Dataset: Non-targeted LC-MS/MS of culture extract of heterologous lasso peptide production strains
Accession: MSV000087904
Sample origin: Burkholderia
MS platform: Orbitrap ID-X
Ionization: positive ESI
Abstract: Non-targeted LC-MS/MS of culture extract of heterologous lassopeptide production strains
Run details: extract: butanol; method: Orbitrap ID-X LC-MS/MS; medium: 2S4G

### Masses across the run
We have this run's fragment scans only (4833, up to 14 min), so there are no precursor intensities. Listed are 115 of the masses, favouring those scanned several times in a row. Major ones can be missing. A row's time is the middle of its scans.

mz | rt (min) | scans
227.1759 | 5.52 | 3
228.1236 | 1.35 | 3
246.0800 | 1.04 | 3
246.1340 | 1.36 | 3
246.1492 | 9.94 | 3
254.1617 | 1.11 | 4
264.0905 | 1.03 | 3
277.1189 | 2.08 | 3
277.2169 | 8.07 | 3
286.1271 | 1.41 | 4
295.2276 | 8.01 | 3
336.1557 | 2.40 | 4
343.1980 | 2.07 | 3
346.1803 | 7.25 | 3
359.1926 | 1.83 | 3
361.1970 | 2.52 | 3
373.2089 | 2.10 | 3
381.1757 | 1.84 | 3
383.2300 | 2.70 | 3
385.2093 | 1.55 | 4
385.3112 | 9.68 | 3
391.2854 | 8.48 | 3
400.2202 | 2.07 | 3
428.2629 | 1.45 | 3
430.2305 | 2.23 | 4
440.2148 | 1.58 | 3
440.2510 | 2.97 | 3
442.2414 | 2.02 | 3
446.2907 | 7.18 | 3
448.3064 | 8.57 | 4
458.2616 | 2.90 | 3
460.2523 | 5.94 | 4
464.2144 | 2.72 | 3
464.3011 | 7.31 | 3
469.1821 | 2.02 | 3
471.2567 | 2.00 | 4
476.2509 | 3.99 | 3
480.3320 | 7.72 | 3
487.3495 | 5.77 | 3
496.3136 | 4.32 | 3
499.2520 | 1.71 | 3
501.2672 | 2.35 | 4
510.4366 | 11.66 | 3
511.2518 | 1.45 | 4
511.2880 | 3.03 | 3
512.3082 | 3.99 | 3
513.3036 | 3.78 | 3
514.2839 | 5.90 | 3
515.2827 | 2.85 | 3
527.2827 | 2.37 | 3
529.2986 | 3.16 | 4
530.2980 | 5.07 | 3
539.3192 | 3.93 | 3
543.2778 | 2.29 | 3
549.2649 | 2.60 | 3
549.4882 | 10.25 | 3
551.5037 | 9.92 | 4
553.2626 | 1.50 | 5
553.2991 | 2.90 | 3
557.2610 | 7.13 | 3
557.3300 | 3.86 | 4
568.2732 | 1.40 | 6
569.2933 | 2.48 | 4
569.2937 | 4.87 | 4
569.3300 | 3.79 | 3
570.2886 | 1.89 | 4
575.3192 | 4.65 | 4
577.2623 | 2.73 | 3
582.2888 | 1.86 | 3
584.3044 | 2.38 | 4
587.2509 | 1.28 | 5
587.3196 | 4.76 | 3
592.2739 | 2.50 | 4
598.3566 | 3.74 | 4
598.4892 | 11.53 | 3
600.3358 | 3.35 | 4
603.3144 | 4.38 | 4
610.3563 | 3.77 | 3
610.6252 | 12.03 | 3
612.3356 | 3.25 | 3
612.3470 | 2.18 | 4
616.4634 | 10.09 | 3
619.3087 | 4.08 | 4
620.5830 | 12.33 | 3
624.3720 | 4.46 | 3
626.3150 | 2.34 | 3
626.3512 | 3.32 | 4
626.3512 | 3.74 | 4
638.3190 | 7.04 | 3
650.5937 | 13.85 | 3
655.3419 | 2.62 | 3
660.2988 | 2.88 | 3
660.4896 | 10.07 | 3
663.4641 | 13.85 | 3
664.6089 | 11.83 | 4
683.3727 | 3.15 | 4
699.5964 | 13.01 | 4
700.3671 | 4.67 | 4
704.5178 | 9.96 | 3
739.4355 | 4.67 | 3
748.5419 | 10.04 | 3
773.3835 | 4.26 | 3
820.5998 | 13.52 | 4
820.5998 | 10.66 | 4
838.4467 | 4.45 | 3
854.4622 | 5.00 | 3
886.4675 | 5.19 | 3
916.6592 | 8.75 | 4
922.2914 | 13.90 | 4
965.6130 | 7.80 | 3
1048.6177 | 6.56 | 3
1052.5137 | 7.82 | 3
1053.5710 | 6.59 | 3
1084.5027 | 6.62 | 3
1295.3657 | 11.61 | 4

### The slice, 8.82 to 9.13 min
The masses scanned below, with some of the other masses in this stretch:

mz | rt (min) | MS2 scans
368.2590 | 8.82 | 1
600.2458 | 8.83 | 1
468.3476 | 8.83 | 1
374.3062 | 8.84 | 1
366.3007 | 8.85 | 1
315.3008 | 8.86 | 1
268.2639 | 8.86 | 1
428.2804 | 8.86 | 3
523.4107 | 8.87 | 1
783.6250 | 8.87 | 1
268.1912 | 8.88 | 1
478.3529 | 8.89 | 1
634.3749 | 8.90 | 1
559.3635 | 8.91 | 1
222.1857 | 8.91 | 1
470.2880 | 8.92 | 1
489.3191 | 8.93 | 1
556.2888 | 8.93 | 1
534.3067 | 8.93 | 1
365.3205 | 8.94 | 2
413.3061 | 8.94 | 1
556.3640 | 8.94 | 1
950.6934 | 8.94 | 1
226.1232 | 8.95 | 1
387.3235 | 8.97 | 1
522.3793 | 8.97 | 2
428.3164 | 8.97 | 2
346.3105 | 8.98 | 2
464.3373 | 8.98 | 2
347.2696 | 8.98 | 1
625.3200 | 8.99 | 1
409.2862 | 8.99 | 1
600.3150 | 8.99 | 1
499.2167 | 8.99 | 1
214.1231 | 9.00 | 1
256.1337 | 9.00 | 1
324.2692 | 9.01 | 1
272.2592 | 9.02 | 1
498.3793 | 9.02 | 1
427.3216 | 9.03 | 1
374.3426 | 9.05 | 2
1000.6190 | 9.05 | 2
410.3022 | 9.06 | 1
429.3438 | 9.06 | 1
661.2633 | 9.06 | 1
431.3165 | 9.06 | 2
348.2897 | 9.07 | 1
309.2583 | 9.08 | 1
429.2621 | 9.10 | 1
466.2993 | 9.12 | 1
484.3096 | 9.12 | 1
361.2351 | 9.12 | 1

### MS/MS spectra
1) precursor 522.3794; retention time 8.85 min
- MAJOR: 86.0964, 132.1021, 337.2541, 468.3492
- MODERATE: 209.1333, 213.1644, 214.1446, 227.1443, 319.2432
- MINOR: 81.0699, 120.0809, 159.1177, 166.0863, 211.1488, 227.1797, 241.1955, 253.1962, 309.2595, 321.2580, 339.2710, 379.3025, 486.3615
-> The ion is C30H52NO6+. Class: Steroids and steroid derivatives.
Peak assignments:
- 468.3492 = C30H46NO3+ loss of 3 H2O
- 253.1962 = C19H25+
- 241.1955 = C18H25+
- 227.1797 = C17H23+
- 214.1446 = C11H20NO3+
- 213.1644 = C16H21+
- 211.1488 = C16H19+
- 209.1333 = C16H17+
- 166.0863 = C9H12NO2+
- 159.1177 = C12H15+
- 132.1021 = C6H14NO2+
- 120.0809 = C8H10N+
- 86.0964 = C5H12N+
- 81.0699 = C6H9+

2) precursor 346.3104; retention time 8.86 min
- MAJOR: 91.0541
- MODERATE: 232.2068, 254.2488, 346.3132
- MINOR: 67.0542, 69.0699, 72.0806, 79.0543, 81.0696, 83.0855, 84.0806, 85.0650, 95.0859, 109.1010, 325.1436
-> C23H40NO+; most likely C23H40NO as [M]+. No structure assigned. Class: Benzene and substituted derivatives.
Peak assignments:
- 346.3132 = precursor
- 254.2488 = C16H32NO+ loss of C7H8
- 232.2068 = C16H26N+
- 109.1010 = C8H13+
- 95.0859 = C7H11+
- 91.0541 = C7H7+
- 84.0806 = C5H10N+
- 83.0855 = C6H11+
- 81.0696 = C6H9+
- 72.0806 = C4H10N+
- 69.0699 = C5H9+
Chance of each structure for C23H40NO [M]+:
- CC(=O)CCCCCCCCCCCC[N+](C)(C)Cc1ccccc1 6%
- CCCCCCCCCCCC(=O)CC[N+](C)(C)Cc1ccccc1 (in silico) 4%
- CCCCCCCCC(=O)CCCCC[N+](C)(C)Cc1ccccc1 (in silico) 3%
- not listed 87%

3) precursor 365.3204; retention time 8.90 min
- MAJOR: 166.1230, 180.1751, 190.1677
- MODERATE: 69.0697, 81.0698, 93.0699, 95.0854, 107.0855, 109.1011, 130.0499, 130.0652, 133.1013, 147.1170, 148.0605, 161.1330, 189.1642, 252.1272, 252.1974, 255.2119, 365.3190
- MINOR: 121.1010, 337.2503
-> The ion is C27H41+. A better scan would help confirm this. Much of the strong signal is not assigned to this ion.

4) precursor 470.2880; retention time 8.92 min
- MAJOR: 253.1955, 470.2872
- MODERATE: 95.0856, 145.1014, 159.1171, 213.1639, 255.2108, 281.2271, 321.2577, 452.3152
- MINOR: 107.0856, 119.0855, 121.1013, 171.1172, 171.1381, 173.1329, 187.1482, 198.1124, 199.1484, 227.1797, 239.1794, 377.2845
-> Ion formula probably C26H41NNaO5+. This ion alone may not settle the call.
Peak assignments:
- 470.2872 = precursor
- 321.2577 = C24H33+
- 281.2271 = C21H29+
- 255.2108 = C19H27+
- 253.1955 = C19H25+
- 239.1794 = C18H23+
- 227.1797 = C17H23+
- 213.1639 = C16H21+
- 199.1484 = C15H19+
- 198.1124 = C10H16NO3+
- 187.1482 = C14H19+
- 173.1329 = C13H17+
- 171.1381 = C10H19O2+
- 171.1172 = C13H15+
- 159.1171 = C12H15+
- 145.1014 = C11H13+
- 121.1013 = C9H13+
- 119.0855 = C9H11+
- 107.0856 = C8H11+
- 95.0856 = C7H11+

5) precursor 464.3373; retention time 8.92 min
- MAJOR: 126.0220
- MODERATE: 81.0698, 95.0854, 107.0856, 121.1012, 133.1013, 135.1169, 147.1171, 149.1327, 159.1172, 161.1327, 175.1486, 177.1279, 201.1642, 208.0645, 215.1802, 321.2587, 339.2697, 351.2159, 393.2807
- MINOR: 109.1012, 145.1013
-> Ion formula probably C27H46NO5+.
Peak assignments:
- 393.2807 = C27H37O2+
- 351.2159 = C20H31O5+
- 339.2697 = C24H35O+
- 321.2587 = C24H33+
- 215.1802 = C16H23+
- 201.1642 = C15H21+
- 177.1279 = C12H17O+
- 175.1486 = C13H19+
- 161.1327 = C12H17+
- 159.1172 = C12H15+
- 149.1327 = C11H17+
- 147.1171 = C11H15+
- 145.1013 = C11H13+
- 135.1169 = C10H15+
- 133.1013 = C10H13+
- 121.1012 = C9H13+
- 109.1012 = C8H13+
- 107.0856 = C8H11+
- 95.0854 = C7H11+
- 81.0698 = C6H9+

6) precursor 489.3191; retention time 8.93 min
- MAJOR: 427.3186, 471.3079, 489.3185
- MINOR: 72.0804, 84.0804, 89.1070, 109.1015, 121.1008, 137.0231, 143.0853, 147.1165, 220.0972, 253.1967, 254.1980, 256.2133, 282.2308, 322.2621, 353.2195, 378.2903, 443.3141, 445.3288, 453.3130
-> Mass differences fit H2O to 471.3079. Small ions: 84.0804 C5H10N+, 72.0804 C4H10N+. Often a marker: 84.0804 (lysine or pipecolate immonium); isomers are possible. Tentative formulas, best first: C24H45N2O8+ 0.19. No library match.

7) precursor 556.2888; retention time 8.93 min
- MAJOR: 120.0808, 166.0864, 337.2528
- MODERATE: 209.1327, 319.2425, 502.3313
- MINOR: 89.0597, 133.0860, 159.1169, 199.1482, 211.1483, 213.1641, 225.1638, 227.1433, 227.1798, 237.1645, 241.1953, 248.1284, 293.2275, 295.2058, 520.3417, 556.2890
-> C29H43NNaO8+; most likely C29H43NO8 as [M+Na]+. No structure assigned. A better scan would help confirm this.
Peak assignments:
- 556.2890 = precursor
- 337.2528 = C24H33O+
- 319.2425 = C24H31+
- 295.2058 = C21H27O+
- 293.2275 = C22H29+
- 248.1284 = C14H18NO3+
- 241.1953 = C18H25+
- 237.1645 = C18H21+
- 227.1798 = C17H23+
- 227.1433 = C16H19O+
- 225.1638 = C17H21+
- 213.1641 = C16H21+
- 211.1483 = C16H19+
- 209.1327 = C16H17+
- 199.1482 = C15H19+
- 166.0864 = C9H12NO2+
- 159.1169 = C12H15+
- 120.0808 = C8H10N+

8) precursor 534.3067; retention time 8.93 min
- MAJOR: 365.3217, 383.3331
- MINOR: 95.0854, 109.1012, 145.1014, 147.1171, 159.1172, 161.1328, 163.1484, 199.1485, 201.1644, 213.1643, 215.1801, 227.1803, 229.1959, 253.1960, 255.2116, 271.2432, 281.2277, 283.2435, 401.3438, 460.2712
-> Appears at about the same time as scan 7, and together they fit one molecule, C29H43NO8, as [M+Na]+ there and [M+H]+ here. The ion is then C29H44NO8+.
Peak assignments:
- 365.3217 = C27H41+
- 281.2277 = C21H29+
- 255.2116 = C19H27+
- 253.1960 = C19H25+
- 215.1801 = C16H23+
- 213.1643 = C16H21+
- 109.1012 = C8H13+

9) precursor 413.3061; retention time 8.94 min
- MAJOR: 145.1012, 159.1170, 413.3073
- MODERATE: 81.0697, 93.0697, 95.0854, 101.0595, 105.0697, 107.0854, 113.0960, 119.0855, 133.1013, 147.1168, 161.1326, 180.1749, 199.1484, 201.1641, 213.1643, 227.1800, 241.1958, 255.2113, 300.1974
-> The ion is C27H41O3+. Class: Steroids and steroid derivatives.
Peak assignments:
- 413.3073 = precursor
- 255.2113 = C19H27+
- 241.1958 = C18H25+
- 227.1800 = C17H23+
- 213.1643 = C16H21+
- 201.1641 = C15H21+
- 199.1484 = C15H19+
- 161.1326 = C12H17+
- 159.1170 = C12H15+
- 147.1168 = C11H15+
- 145.1012 = C11H13+
- 133.1013 = C10H13+
- 119.0855 = C9H11+
- 113.0960 = C7H13O+
- 107.0854 = C8H11+
- 105.0697 = C8H9+
- 101.0595 = C5H9O2+
- 95.0854 = C7H11+
- 93.0697 = C7H9+
- 81.0697 = C6H9+

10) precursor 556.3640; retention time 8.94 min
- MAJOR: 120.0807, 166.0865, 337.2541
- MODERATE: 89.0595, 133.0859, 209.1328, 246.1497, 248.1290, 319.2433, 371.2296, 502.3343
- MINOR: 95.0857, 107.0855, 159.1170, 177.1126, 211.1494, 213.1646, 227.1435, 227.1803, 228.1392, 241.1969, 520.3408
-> [M+H]+ of C33H49NO6. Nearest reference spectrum Phe-CA, CC(CCC(=O)NC(Cc1ccccc1)C(=O)O)C1CCC2C3C(O)CC4CC(O)CCC4(C)C3CC(O)C12C; the fit is partial, so an isomer is as likely.
Peak assignments:
- 520.3408 = C33H46NO4+ loss of 2 H2O
- 337.2541 = C24H33O+
- 319.2433 = C24H31+
- 248.1290 = C14H18NO3+
- 227.1803 = C17H23+
- 227.1435 = C16H19O+
- 213.1646 = C16H21+
- 209.1328 = C16H17+
- 166.0865 = C9H12NO2+
- 159.1170 = C12H15+
- 120.0807 = C8H10N+
- 107.0855 = C8H11+
- 95.0857 = C7H11+

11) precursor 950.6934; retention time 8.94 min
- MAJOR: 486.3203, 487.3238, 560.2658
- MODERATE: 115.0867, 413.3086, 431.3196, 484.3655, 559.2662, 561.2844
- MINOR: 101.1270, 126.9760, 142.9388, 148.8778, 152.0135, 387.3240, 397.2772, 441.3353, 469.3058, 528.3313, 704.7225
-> C54H96NO12+; most likely C27H46O6 as [2M+NH4]+. No structure assigned. This ion alone may not settle the call.
Peak assignments:
- 528.3313 = C28H48O9+•
- 487.3238 = C36H41N+•
- 486.3203 = C29H44NO5+
- 484.3655 = C27H50NO6+
- 441.3353 = C29H45O3+
- 431.3196 = C30H41NO+•
- 413.3086 = C30H39N+•

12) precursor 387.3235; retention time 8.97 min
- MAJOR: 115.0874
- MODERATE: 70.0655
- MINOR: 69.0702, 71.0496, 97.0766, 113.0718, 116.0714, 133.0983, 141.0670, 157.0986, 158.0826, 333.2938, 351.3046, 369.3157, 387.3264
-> Tentatively 3-hydroxyhexadecanoyl ornithine, CCCCCCCCCCCCCC(O)CC(=O)NC(CCCN)C(=O)O or a related isomer (C21H42N2O4, [M+H]+). Class: Carboxylic acids and derivatives.
Peak assignments:
- 387.3264 = precursor
- 116.0714 = C5H10NO2+
- 115.0874 = C5H11N2O+
- 70.0655 = C4H8N+

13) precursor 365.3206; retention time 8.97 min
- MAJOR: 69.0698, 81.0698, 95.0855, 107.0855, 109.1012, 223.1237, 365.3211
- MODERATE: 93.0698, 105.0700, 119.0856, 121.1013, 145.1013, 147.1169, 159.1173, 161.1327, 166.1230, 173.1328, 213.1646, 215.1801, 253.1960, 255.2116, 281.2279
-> Small ions: 173.1328 C13H17+, 161.1327 C12H17+, 159.1173 C12H15+, 147.1169 C11H15+, 145.1013 C11H13+, 121.1013 C9H13+, 119.0856 C9H11+, 109.1012 C8H13+, 107.0855 C8H11+, 105.0700 C8H9+, 95.0855 C7H11+, 93.0698 C7H9+, 81.0698 C6H9+, 69.0698 C5H9+. No formula scored well. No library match.

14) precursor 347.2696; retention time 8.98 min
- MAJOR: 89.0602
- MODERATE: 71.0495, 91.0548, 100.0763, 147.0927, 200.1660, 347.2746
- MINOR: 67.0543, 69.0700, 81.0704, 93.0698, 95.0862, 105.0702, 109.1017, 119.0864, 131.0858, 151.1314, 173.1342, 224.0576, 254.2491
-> Small ions: 131.0858 C10H11+, 109.1017 C8H13+, 105.0702 C8H9+, 100.0763 C5H10NO+, 95.0862 C7H11+, 93.0698 C7H9+, 91.0548 C7H7+, 89.0602 C4H9O2+, 81.0704 C6H9+, 71.0495 C4H7O+, 69.0700 C5H9+, 67.0543 C5H7+. Often a marker: 91.0548 (benzyl or tropylium), 89.0602 (polyethylene glycol unit); isomers are possible. No formula scored well. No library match.

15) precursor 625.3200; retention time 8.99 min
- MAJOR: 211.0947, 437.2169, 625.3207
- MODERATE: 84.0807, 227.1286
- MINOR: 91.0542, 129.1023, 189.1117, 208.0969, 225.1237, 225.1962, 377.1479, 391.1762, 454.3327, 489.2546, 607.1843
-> Small ions: 129.1023 C6H13N2O+, 91.0542 C7H7+, 84.0807 C5H10N+. Often a marker: 84.0807 (lysine or pipecolate immonium); isomers are possible. No formula scored well. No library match.

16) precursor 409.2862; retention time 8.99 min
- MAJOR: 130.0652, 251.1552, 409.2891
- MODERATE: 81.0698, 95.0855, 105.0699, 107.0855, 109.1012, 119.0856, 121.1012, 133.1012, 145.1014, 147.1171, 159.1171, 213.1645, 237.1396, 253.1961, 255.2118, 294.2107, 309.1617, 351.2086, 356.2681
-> Small ions: 159.1171 C12H15+, 147.1171 C11H15+, 145.1014 C11H13+, 133.1012 C10H13+, 130.0652 C9H8N+, 121.1012 C9H13+, 119.0856 C9H11+, 109.1012 C8H13+, 107.0855 C8H11+, 105.0699 C8H9+, 95.0855 C7H11+, 81.0698 C6H9+. Often a marker: 130.0652 (indole methylene); isomers are possible. Tentative formulas, best first: C26H37N2O2+ 0.22. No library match.

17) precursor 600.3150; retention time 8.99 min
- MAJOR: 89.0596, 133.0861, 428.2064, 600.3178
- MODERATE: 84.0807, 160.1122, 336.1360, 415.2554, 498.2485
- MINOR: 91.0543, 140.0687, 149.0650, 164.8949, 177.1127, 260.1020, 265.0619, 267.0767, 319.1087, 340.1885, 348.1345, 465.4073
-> Ion formula probably C31H47NNaO9+.
Peak assignments:
- 600.3178 = precursor
- 428.2064 = C24H30NO6+
- 340.1885 = C19H27NNaO3+
- 260.1020 = C13H17NaO4+•
- 160.1122 = C11H14N+
- 140.0687 = C5H11NNaO2+
- 91.0543 = C7H7+
- 84.0807 = C5H10N+

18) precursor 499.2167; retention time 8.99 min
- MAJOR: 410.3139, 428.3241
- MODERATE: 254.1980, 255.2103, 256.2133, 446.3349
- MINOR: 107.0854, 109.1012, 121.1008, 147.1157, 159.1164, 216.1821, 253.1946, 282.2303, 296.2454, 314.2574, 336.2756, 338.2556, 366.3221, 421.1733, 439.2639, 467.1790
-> Small ions: 159.1164 C12H15+, 121.1008 C9H13+, 109.1012 C8H13+, 107.0854 C8H11+. No formula scored well. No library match.

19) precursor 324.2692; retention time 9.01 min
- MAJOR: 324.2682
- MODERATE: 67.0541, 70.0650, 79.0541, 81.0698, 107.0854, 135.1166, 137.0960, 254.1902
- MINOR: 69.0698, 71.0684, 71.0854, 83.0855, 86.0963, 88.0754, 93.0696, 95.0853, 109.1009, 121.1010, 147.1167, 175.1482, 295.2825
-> Small ions: 147.1167 C11H15+, 135.1166 C10H15+, 121.1010 C9H13+, 109.1009 C8H13+, 107.0854 C8H11+, 95.0853 C7H11+, 93.0696 C7H9+, 88.0754 C4H10NO+, 86.0963 C5H12N+, 83.0855 C6H11+, 81.0698 C6H9+, 79.0541 C6H7+, 71.0854 C5H11+, 70.0650 C4H8N+, 69.0698 C5H9+, 67.0541 C5H7+. Often a marker: 86.0963 (leucine or isoleucine immonium), 70.0650 (proline immonium); isomers are possible. No formula scored well. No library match.

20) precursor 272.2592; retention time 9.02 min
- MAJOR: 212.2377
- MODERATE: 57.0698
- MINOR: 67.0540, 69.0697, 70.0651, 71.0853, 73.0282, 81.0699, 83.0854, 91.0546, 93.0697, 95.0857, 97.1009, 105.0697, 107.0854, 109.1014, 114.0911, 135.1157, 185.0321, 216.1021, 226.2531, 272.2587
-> C16H34NO2+; most likely C16H33NO2 as [M+H]+. No structure assigned.
Peak assignments:
- 272.2587 = precursor
- 226.2531 = C15H32N+ loss of CH2O2
- 212.2377 = C14H30N+ loss of C2H4O2
- 114.0911 = C6H12NO+
- 109.1014 = C8H13+
- 107.0854 = C8H11+
- 105.0697 = C8H9+
- 97.1009 = C7H13+
- 95.0857 = C7H11+
- 93.0697 = C7H9+
- 91.0546 = C7H7+
- 83.0854 = C6H11+
- 81.0699 = C6H9+
- 73.0282 = C3H5O2+
- 71.0853 = C5H11+
- 70.0651 = C4H8N+
- 69.0697 = C5H9+
- 67.0540 = C5H7+
- 57.0698 = C4H9+

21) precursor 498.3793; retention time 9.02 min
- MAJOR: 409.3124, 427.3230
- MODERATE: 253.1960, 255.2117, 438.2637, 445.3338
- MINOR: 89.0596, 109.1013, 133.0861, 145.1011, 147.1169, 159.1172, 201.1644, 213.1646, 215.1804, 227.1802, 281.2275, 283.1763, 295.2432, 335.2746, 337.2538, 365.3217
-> C28H52NO6+; most likely C28H48O6 as [M+NH4]+. No structure assigned.

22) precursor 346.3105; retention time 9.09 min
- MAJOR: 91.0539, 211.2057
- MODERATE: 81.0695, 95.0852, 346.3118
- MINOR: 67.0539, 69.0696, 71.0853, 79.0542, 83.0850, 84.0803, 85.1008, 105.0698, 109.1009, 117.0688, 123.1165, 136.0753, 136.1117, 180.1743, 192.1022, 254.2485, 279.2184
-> C23H40NO+; most likely C23H40NO as [M]+. No structure assigned.
Peak assignments:
- 346.3118 = precursor
- 254.2485 = C16H32NO+ loss of C7H8
- 211.2057 = C14H27O+
- 136.1117 = C9H14N+
- 123.1165 = C9H15+
- 109.1009 = C8H13+
- 105.0698 = C8H9+
- 95.0852 = C7H11+
- 91.0539 = C7H7+
- 85.1008 = C6H13+
- 84.0803 = C5H10N+
- 81.0695 = C6H9+
- 71.0853 = C5H11+
- 69.0696 = C5H9+
- 67.0539 = C5H7+
Chance of each structure for C23H40NO [M]+:
- CCCCCCCCCC(=O)CCCC[N+](C)(C)Cc1ccccc1 (in silico) 19%
- not listed 81%

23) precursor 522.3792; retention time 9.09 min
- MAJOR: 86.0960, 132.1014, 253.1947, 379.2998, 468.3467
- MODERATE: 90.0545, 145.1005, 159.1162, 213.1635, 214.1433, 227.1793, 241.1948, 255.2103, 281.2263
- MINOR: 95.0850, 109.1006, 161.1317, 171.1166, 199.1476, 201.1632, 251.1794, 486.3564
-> Level 3: related to the [M+H]+ ion of Cholylsarcosine, CC(CCC(=O)N(C)CC(=O)O)C1CCC2C3C(O)CC4CC(O)CCC4(C)C3CC(O)C12C, with +C3H6 (+42.0470 Da). Ion C30H52NO6+, neutral C30H51NO6. The link is tentative.
Peak assignments:
- 486.3564 = C30H48NO4+ loss of 2 H2O
- 468.3467 = C30H46NO3+ loss of 3 H2O
- 379.2998 = C27H39O+
- 281.2263 = C21H29+
- 255.2103 = C19H27+
- 253.1947 = C19H25+
- 251.1794 = C19H23+
- 241.1948 = C18H25+
- 227.1793 = C17H23+
- 214.1433 = C11H20NO3+
- 213.1635 = C16H21+
- 201.1632 = C15H21+
- 199.1476 = C15H19+
- 171.1166 = C13H15+
- 161.1317 = C12H17+
- 159.1162 = C12H15+
- 145.1005 = C11H13+
- 132.1014 = C6H14NO2+
- 109.1006 = C8H13+
- 95.0850 = C7H11+
- 90.0545 = C3H8NO2+

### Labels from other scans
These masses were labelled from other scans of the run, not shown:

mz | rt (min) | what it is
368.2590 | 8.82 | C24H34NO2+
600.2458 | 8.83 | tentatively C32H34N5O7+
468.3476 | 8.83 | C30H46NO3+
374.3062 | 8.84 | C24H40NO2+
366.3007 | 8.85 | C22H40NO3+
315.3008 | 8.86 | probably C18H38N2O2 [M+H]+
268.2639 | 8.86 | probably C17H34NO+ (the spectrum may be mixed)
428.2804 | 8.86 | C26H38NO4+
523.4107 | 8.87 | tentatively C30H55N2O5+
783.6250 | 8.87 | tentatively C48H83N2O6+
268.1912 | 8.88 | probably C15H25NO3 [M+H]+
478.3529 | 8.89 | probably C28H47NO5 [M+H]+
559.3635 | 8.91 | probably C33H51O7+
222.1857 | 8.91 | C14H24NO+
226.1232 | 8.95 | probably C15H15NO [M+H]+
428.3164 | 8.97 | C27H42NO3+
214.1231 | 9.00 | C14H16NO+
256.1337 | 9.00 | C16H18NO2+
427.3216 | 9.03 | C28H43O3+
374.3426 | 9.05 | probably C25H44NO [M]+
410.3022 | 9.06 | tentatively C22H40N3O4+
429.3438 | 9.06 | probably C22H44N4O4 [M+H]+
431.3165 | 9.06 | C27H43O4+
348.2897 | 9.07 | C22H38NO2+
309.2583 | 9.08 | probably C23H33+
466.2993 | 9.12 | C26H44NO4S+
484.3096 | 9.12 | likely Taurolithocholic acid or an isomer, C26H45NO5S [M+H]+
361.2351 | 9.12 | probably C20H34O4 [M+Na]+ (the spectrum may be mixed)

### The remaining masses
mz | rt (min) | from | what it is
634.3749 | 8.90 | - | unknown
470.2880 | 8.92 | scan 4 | tentatively C26H41NNaO5+
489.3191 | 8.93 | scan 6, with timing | probably [M+Na]+ of the molecule that gives 950.6934 (C27H46O6)
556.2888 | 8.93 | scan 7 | probably C29H43NO8 [M+Na]+
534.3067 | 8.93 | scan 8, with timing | probably [M+H]+ of the molecule that gives 556.2888 (C29H43NO8)
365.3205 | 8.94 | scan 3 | probably C27H41+ (the spectrum may be mixed)
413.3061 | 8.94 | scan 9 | C27H41O3+
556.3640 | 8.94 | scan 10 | tentatively Phe-CA or an isomer, C33H49NO6 [M+H]+
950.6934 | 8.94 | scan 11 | probably C27H46O6 [2M+NH4]+
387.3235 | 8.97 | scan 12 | tentatively 3-hydroxyhexadecanoyl ornithine or an isomer, C21H42N2O4 [M+H]+
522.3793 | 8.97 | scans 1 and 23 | probably C30H51NO6 [M+H]+
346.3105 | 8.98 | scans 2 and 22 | probably C23H40NO [M]+
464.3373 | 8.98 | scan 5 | tentatively C27H46NO5+
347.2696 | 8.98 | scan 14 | unknown
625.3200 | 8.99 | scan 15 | unknown
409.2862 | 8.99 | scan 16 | unknown
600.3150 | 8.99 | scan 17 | tentatively C31H47NNaO9+
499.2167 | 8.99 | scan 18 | unknown
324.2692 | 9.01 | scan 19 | unknown
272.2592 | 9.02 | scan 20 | probably C16H33NO2 [M+H]+
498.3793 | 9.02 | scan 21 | probably C28H48O6 [M+NH4]+
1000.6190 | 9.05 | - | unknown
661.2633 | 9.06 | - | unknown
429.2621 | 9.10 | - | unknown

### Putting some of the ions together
- At 8.93 min, 2 masses probably come from one molecule, C29H43NO8: 556.2888 [M+Na]+ and 534.3067 [M+H]+.
- At 8.94 min, 2 masses probably come from one molecule, C27H46O6: 950.6934 [2M+NH4]+ and 489.3191 [M+Na]+.